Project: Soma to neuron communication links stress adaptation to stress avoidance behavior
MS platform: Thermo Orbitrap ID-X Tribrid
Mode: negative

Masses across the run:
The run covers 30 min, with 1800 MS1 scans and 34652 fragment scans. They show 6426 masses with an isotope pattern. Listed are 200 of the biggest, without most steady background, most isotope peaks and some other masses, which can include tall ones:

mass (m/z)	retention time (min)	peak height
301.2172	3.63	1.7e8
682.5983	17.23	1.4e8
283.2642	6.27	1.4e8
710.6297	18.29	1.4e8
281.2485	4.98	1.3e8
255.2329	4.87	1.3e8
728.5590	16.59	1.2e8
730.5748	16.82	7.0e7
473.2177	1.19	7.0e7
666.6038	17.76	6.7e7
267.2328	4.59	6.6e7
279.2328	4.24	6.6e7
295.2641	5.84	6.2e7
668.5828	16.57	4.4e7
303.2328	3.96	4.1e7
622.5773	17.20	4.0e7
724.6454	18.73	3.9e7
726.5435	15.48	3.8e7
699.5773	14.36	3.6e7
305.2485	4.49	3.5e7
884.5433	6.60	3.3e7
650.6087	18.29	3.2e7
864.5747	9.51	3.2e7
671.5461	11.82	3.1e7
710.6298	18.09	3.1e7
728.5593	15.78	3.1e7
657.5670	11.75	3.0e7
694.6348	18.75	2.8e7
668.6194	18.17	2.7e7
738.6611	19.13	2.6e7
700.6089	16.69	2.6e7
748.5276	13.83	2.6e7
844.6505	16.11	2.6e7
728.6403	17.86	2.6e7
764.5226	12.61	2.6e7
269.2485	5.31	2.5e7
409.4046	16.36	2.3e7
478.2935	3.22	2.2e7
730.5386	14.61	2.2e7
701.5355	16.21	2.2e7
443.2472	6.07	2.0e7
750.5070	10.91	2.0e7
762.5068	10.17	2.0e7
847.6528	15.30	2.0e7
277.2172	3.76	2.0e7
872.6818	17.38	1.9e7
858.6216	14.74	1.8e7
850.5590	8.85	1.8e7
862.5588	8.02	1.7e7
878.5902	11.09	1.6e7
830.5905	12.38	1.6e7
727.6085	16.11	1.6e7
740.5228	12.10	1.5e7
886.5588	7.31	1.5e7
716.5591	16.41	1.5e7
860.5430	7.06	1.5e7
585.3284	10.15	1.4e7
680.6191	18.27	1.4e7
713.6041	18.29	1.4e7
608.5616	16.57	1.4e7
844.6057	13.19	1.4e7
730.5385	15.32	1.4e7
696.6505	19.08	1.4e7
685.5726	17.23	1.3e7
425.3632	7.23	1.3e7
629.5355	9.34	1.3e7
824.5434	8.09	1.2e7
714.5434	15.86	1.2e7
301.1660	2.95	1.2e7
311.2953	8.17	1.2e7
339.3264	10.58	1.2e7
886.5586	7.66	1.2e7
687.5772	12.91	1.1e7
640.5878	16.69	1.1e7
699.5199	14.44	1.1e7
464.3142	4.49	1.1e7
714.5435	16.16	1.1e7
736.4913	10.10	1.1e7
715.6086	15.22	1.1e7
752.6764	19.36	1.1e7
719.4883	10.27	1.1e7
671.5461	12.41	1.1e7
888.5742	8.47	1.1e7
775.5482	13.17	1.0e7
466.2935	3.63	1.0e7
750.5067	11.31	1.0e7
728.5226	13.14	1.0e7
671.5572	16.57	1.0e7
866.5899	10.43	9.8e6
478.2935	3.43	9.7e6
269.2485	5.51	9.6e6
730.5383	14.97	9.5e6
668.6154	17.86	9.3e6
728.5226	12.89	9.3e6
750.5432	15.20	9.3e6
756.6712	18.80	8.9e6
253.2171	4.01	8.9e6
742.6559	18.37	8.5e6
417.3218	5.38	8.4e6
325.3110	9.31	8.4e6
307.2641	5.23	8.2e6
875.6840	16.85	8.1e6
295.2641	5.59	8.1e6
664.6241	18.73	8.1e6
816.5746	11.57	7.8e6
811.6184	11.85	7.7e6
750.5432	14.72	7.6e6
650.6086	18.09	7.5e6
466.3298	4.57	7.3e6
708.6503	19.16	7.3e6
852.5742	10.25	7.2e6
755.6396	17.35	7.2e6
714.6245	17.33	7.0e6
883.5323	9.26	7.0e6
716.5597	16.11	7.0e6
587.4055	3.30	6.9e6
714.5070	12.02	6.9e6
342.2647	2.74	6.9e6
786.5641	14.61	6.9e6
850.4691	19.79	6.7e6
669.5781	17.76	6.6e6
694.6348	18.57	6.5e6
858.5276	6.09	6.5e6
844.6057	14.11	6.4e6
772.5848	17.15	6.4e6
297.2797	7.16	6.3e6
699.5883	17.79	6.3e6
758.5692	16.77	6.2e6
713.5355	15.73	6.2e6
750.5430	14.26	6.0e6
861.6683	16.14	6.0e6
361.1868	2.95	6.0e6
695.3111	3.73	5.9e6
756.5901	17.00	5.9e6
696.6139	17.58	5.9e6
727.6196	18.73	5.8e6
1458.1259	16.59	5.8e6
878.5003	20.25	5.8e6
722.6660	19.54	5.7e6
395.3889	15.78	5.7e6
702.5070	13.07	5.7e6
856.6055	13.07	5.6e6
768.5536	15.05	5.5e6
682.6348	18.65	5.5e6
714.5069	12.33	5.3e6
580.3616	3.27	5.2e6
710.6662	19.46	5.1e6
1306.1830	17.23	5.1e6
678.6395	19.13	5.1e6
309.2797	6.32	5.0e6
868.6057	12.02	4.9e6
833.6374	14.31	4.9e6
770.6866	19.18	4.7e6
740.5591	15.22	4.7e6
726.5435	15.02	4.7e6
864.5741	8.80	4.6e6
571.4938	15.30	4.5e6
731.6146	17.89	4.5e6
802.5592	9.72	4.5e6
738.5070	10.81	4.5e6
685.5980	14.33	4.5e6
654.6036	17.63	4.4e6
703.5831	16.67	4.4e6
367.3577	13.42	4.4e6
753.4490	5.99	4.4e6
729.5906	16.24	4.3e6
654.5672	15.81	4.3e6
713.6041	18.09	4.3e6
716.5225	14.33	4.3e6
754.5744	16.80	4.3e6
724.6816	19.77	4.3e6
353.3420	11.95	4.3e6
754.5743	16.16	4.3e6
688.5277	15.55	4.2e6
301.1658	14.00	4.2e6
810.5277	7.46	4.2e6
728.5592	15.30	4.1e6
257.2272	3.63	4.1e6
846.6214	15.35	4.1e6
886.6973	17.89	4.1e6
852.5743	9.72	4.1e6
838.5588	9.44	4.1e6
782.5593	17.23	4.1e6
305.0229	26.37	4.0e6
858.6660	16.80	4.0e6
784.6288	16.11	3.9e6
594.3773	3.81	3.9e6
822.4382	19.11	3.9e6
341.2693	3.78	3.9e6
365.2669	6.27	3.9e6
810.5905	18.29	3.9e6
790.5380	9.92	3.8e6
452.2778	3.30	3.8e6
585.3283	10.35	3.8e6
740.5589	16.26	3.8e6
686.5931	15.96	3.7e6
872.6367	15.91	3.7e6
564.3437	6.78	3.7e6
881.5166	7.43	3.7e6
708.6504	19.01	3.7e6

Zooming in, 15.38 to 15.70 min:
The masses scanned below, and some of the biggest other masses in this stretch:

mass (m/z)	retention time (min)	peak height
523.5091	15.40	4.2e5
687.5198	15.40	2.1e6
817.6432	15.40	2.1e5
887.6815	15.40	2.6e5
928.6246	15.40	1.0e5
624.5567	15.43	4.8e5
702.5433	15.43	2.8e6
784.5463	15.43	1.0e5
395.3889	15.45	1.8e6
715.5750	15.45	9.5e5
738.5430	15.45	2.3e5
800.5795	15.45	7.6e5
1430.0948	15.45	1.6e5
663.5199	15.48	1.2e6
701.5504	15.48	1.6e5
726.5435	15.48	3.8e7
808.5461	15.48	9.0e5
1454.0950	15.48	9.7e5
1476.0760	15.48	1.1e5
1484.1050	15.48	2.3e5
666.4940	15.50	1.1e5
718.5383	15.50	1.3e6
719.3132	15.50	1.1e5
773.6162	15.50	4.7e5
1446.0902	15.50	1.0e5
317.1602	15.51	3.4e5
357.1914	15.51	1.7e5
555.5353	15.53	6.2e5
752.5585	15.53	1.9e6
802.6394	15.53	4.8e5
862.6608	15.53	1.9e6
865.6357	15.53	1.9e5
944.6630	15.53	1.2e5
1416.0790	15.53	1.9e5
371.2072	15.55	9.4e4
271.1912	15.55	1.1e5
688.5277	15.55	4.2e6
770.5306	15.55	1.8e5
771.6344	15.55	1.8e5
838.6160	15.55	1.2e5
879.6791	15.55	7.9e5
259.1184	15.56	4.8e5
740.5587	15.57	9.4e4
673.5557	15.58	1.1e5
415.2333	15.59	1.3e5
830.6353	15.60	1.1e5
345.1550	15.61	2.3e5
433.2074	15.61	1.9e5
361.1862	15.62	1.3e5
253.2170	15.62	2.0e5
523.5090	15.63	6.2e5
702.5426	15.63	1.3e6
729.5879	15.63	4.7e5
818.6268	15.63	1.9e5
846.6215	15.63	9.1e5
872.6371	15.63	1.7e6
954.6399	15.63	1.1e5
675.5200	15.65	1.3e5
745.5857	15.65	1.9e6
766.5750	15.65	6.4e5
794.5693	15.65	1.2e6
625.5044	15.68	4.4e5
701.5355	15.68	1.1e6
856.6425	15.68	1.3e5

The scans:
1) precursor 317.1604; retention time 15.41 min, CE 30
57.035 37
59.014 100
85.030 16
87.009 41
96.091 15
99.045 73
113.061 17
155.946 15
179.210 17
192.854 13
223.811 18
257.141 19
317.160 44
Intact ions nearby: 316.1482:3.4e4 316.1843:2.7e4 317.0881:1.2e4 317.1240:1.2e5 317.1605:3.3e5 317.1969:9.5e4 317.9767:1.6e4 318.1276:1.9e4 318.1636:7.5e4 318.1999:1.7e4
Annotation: Composition C15H25O7-; not identified further.
Peak formulas, by exact mass: 57.035 C3H5O- | 59.014 C2H3O2- | 85.030 C4H5O2- | 87.009 C3H3O3- | 99.045 C5H7O2- | 113.061 C6H9O2- | 317.160 precursor

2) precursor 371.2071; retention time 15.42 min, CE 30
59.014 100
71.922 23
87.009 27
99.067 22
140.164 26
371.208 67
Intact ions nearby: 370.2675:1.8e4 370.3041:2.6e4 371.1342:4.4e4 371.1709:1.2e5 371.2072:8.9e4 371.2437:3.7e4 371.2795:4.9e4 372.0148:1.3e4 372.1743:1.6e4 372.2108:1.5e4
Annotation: Composition C19H31O7-; not identified further.
Peak formulas, by exact mass: 59.014 C2H3O2- | 87.009 C3H3O3- | 371.208 precursor

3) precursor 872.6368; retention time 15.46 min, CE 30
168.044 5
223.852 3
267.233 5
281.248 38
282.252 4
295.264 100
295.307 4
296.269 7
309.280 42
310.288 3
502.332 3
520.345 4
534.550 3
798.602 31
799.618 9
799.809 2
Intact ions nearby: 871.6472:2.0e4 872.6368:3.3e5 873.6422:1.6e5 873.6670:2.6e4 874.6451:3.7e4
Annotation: Lipid: PC 38:2 (C46H88NO8P, [M+CH3COO]-). Only the total of carbons and double bonds is known.
Peak formulas, by exact mass: 168.044 C4H11NO4P- | 267.233 C17H31O2- | 281.248 C18H33O2- | 295.264 C19H35O2- | 309.280 C20H37O2- | 798.602 C45H85NO8P- (loss of C3H6O2)

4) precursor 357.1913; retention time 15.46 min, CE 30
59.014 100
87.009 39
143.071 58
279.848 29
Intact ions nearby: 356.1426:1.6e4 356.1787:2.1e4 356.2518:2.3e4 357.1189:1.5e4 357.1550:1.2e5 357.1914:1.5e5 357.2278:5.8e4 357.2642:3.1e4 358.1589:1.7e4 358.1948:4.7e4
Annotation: Composition C18H29O7-; not identified further.
Peak formulas, by exact mass: 59.014 C2H3O2- | 87.009 C3H3O3- | 143.071 C7H11O3-

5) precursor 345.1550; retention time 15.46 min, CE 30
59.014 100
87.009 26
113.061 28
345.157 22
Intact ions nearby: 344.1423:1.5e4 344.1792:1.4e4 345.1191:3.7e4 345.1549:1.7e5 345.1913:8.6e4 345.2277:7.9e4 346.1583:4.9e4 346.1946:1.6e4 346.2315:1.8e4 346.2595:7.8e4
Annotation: Composition C16H25O8-; not identified further.
Peak formulas, by exact mass: 59.014 C2H3O2- | 87.009 C3H3O3- | 113.061 C6H9O2- | 345.157 precursor

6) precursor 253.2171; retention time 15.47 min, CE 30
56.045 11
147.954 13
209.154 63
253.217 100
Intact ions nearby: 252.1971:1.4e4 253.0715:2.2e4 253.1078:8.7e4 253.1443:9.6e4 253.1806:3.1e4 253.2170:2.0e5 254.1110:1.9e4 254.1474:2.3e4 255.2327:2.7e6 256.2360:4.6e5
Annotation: Composition C16H29O2-; not identified further. Possibly formed in the source.
Peak formulas, by exact mass: 209.154 C13H21O2- (loss of C3H8) | 253.217 precursor

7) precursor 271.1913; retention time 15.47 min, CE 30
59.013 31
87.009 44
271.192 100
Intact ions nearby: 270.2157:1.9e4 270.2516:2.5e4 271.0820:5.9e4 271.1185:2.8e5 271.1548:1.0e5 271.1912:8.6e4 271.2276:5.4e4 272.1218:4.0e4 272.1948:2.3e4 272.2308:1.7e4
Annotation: Composition C15H27O4-; not identified further.
Peak formulas, by exact mass: 59.013 C2H3O2- | 87.009 C3H3O3- | 271.192 precursor

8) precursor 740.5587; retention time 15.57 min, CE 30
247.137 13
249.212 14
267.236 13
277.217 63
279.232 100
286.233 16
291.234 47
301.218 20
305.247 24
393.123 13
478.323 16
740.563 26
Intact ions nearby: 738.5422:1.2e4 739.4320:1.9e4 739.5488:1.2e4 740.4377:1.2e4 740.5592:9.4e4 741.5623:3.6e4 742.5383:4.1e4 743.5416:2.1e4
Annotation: [M-H]- of PC O-34:3, C42H80NO7P.
Peak formulas, by exact mass: 247.137 C18H17N-• | 277.217 C18H29O2- | 279.232 C18H31O2- | 291.234 C19H31O2- | 301.218 C20H29O2- | 740.563 precursor

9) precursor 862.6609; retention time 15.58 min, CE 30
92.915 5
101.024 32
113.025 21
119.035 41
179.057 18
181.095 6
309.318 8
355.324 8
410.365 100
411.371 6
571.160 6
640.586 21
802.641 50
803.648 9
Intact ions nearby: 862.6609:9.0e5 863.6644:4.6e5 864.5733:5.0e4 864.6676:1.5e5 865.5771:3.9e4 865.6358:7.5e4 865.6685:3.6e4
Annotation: Likely formula C45H89NO10 ([M+CH3COO]-, ion C47H92NO12-). Likely class: Fatty Acyls.
Peak formulas, by exact mass: 101.024 C4H5O3- | 113.025 C5H5O3- | 119.035 C4H7O4- | 179.057 C6H11O6- | 410.365 C25H48NO3- | 802.641 C45H88NO10- (loss of C2H4O2)

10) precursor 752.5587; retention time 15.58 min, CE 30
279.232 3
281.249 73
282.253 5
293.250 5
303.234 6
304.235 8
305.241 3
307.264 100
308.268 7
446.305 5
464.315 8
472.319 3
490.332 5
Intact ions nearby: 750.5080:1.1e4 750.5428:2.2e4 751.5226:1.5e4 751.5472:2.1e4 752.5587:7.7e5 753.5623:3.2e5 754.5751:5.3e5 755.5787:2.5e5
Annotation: Likely formula C43H80NO7P ([M-H]-, ion C43H79NO7P-). Likely class: Glycerophospholipids.
Peak formulas, by exact mass: 281.249 C18H33O2- | 303.234 C20H31O2- | 307.264 C20H35O2- | 446.305 C23H45NO5P- | 464.315 C23H47NO6P-

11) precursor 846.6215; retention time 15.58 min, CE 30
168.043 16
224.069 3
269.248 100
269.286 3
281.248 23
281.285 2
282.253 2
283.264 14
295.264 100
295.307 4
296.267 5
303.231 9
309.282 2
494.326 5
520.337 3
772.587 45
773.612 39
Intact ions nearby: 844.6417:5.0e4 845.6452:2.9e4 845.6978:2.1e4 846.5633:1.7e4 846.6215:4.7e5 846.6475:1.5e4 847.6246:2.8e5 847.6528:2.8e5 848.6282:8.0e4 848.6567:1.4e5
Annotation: Lipid: PC 17:0_19:1 (C44H86NO8P, [M+CH3COO]-). Chain lengths come from the fragments; sn-positions and double-bond positions are open.
Peak formulas, by exact mass: 168.043 C4H11NO4P- | 269.248 C17H33O2- | 281.248 C18H33O2- | 283.264 C18H35O2- | 295.264 C19H35O2- | 494.326 C24H49NO7P- | 772.587 C43H83NO8P- (loss of C3H6O2)

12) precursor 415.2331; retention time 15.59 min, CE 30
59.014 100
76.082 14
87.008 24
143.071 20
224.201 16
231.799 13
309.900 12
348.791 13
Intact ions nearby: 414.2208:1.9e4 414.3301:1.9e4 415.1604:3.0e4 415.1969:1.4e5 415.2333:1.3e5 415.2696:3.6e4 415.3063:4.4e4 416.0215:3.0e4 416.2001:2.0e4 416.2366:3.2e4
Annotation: Composition C21H35O8-; not identified further.
Peak formulas, by exact mass: 59.014 C2H3O2- | 87.008 C3H3O3- | 143.071 C7H11O3-

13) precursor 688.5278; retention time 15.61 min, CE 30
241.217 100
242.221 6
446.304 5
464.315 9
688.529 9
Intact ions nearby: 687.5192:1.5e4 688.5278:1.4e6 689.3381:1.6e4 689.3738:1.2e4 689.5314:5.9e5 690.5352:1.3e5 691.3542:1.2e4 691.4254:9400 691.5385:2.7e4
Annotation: Composition C38H75NO7P-; not identified further. Likely class: Glycerophospholipids.
Peak formulas, by exact mass: 241.217 C15H29O2- | 446.304 C23H45NO5P- | 464.315 C23H47NO6P- | 688.529 precursor

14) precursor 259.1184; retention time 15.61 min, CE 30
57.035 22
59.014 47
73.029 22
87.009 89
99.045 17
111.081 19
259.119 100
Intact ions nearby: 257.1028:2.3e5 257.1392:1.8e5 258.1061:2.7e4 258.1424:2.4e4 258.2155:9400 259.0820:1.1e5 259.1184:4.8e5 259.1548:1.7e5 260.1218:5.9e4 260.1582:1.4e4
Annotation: Composition C12H19O6-; not identified further. Possibly formed in the source.
Peak formulas, by exact mass: 57.035 C3H5O- | 59.014 C2H3O2- | 73.029 C3H5O2- | 87.009 C3H3O3- | 99.045 C5H7O2- | 111.081 C7H11O- | 259.119 precursor

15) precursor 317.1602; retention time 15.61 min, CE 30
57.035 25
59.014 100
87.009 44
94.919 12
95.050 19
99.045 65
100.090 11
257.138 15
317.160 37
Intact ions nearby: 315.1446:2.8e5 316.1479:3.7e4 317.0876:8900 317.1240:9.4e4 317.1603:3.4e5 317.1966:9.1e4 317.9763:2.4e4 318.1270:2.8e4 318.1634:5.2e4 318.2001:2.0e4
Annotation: Composition C15H25O7-; not identified further.
Peak formulas, by exact mass: 57.035 C3H5O- | 59.014 C2H3O2- | 87.009 C3H3O3- | 95.050 C6H7O- | 99.045 C5H7O2- | 317.160 precursor

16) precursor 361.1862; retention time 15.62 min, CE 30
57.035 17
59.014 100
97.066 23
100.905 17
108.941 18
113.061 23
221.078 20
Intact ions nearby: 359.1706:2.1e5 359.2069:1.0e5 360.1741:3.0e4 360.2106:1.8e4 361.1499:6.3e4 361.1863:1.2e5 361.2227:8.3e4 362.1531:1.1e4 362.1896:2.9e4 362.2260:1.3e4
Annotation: Composition C17H29O8-; not identified further.
Peak formulas, by exact mass: 57.035 C3H5O- | 59.014 C2H3O2- | 97.066 C6H9O- | 113.061 C6H9O2-

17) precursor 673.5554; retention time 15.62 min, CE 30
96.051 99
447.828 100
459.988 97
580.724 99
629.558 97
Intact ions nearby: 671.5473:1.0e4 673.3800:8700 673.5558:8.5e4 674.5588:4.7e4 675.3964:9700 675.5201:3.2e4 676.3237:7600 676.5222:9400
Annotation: Likely inorganic or metal-containing ion.

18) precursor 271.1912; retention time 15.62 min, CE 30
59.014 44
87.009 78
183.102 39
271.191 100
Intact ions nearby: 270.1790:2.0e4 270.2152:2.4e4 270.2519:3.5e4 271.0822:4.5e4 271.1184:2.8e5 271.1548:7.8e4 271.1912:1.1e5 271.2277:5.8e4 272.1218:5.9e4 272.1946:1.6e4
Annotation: Composition C15H27O4-; not identified further.
Peak formulas, by exact mass: 59.014 C2H3O2- | 87.009 C3H3O3- | 183.102 C10H15O3- (loss of C5H12O) | 271.191 precursor

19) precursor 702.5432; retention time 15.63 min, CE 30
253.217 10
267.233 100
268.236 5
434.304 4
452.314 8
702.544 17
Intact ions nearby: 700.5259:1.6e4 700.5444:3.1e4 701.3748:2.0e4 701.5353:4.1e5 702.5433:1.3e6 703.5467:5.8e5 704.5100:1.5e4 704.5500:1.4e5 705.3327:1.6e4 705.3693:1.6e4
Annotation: Composition C39H77NO7P-; not identified further. Likely class: Glycerophospholipids.
Peak formulas, by exact mass: 253.217 C16H29O2- | 267.233 C17H31O2- | 452.314 C22H47NO6P- | 702.544 precursor

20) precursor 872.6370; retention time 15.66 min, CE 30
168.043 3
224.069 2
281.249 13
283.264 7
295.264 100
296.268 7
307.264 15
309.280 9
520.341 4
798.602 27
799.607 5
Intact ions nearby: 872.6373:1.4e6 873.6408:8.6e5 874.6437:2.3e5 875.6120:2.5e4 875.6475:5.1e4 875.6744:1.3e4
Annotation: Lipid: PC 19:1_19:1 (C46H88NO8P, [M+CH3COO]-).
Peak formulas, by exact mass: 281.249 C18H33O2- | 283.264 C18H35O2- | 295.264 C19H35O2- | 307.264 C20H35O2- | 309.280 C20H37O2- | 520.341 C26H51NO7P- | 798.602 C45H85NO8P- (loss of C3H6O2)

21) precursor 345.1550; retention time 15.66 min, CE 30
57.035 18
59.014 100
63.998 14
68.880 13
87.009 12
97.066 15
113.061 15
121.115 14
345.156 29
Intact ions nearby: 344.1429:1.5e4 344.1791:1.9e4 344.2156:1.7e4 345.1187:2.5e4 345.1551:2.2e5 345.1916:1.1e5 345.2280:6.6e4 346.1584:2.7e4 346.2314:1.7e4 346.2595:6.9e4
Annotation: Composition C16H25O8-; not identified further.
Peak formulas, by exact mass: 57.035 C3H5O- | 59.014 C2H3O2- | 87.009 C3H3O3- | 97.066 C6H9O- | 113.061 C6H9O2- | 345.156 precursor

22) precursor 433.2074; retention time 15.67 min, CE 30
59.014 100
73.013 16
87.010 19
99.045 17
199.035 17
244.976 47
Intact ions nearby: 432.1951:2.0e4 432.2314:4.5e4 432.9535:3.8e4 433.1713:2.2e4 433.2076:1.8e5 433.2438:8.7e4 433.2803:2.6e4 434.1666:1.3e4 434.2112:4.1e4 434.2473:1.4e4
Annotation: Composition C20H33O10-; not identified further. Another ion of the same compound would help confirm this.
Peak formulas, by exact mass: 59.014 C2H3O2- | 87.010 C3H3O3- | 99.045 C5H7O2-

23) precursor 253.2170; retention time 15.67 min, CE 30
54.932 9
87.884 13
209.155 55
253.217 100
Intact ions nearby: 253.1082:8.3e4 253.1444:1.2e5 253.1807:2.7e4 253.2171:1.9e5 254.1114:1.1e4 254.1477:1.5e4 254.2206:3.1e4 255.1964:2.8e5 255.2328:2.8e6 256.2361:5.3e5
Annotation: Composition C16H29O2-; not identified further. Possibly formed in the source.
Peak formulas, by exact mass: 209.155 C13H21O2- (loss of C3H8) | 253.217 precursor

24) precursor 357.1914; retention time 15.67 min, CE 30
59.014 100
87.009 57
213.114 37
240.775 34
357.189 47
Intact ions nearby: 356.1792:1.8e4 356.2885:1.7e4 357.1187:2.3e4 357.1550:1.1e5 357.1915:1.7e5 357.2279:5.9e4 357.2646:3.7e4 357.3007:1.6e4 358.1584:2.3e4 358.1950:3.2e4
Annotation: Composition C18H29O7-; not identified further.
Peak formulas, by exact mass: 59.014 C2H3O2- | 87.009 C3H3O3- | 357.189 precursor

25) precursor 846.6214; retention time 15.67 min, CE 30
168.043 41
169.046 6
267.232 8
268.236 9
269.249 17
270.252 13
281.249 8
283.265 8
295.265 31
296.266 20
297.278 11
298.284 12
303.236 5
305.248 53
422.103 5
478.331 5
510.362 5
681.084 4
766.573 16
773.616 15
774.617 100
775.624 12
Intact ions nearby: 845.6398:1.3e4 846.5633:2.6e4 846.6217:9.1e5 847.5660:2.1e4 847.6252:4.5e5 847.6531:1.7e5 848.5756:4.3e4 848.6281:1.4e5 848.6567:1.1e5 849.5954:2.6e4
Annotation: Composition C46H89NO10P-; not identified further. A better scan would help confirm this.

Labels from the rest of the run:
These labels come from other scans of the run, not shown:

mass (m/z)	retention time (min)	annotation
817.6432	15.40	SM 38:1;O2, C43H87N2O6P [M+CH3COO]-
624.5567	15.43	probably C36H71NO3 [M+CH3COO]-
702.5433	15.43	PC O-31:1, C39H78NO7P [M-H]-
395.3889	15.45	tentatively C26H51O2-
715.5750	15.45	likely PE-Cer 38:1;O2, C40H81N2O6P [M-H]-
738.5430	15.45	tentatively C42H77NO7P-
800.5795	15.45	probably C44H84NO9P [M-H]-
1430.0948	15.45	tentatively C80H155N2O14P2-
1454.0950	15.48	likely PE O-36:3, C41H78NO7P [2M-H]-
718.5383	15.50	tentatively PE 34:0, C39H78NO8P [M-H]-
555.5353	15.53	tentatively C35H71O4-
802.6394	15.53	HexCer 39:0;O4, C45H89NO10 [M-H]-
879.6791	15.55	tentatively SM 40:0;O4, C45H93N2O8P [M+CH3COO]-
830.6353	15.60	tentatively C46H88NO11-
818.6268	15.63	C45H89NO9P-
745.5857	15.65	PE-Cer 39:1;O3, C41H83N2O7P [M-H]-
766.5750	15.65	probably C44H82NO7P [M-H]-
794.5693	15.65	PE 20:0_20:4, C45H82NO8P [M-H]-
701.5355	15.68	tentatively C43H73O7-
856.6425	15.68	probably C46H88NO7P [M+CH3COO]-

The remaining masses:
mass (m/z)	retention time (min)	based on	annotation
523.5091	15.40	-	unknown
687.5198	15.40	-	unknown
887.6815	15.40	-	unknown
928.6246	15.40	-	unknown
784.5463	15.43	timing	probably [M-H+CH3COONa]- of the molecule that gives 702.5433 (PC O-31:1)
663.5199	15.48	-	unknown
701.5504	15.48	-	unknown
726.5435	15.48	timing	probably [M-H]- of the molecule that gives 1454.0950 (likely PE O-36:3)
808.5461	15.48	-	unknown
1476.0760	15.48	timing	probably [2M+Na-2H]- of the molecule that gives 1454.0950 (likely PE O-36:3)
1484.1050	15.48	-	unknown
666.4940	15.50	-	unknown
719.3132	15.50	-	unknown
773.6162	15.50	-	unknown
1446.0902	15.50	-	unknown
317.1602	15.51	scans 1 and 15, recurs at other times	C15H25O7- (perhaps background, or a peak's tail)
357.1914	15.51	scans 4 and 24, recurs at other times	C18H29O7- (perhaps background, or a peak's tail)
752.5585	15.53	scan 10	probably C43H80NO7P [M-H]-
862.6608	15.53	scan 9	probably C45H89NO10 [M+CH3COO]-
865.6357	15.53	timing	probably [M+NO3]- of the molecule that gives 802.6394 (HexCer 39:0;O4)
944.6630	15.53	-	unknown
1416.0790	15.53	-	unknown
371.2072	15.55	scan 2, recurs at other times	C19H31O7- (perhaps background, or a peak's tail)
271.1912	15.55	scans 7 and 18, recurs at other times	C15H27O4- (perhaps background, or a peak's tail)
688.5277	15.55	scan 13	C38H75NO7P-
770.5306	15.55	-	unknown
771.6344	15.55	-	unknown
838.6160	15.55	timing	probably [M+Cl]- of the molecule that gives 802.6394 (HexCer 39:0;O4)
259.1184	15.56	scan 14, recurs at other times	C12H19O6- (perhaps background, or a peak's tail)
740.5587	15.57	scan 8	PC O-34:3, C42H80NO7P [M-H]-
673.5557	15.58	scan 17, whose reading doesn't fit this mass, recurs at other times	unknown (perhaps background, or a peak's tail)
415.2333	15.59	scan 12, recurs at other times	C21H35O8- (perhaps background, or a peak's tail)
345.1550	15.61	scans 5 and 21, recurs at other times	C16H25O8- (perhaps background, or a peak's tail)
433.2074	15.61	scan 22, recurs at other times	probably C20H33O10- (perhaps background, or a peak's tail)
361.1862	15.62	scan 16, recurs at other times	C17H29O8- (perhaps background, or a peak's tail)
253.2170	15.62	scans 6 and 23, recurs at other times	C16H29O2- (perhaps background, or a peak's tail)
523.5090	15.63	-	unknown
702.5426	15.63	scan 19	C39H77NO7P-
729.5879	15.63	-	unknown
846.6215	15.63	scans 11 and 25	PC 17:0_19:1, C44H86NO8P [M+CH3COO]-
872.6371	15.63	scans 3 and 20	PC 38:2, C46H88NO8P [M+CH3COO]-
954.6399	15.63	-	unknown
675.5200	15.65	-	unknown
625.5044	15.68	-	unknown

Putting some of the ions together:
- At 15.43 min, 2 masses probably come from one molecule, PC O-31:1 (C39H78NO7P): 702.5433 [M-H]- and 784.5463 [M-H+CH3COONa]-.
- At 15.48 min, 3 masses probably come from one molecule, likely PE O-36:3 (C41H78NO7P): 1454.0950 [2M-H]-, 726.5435 [M-H]- and 1476.0760 [2M+Na-2H]-.
- At 15.53 min, 3 masses probably come from one molecule, HexCer 39:0;O4 (C45H89NO10): 802.6394 [M-H]-, 838.6160 [M+Cl]- and 865.6357 [M+NO3]-.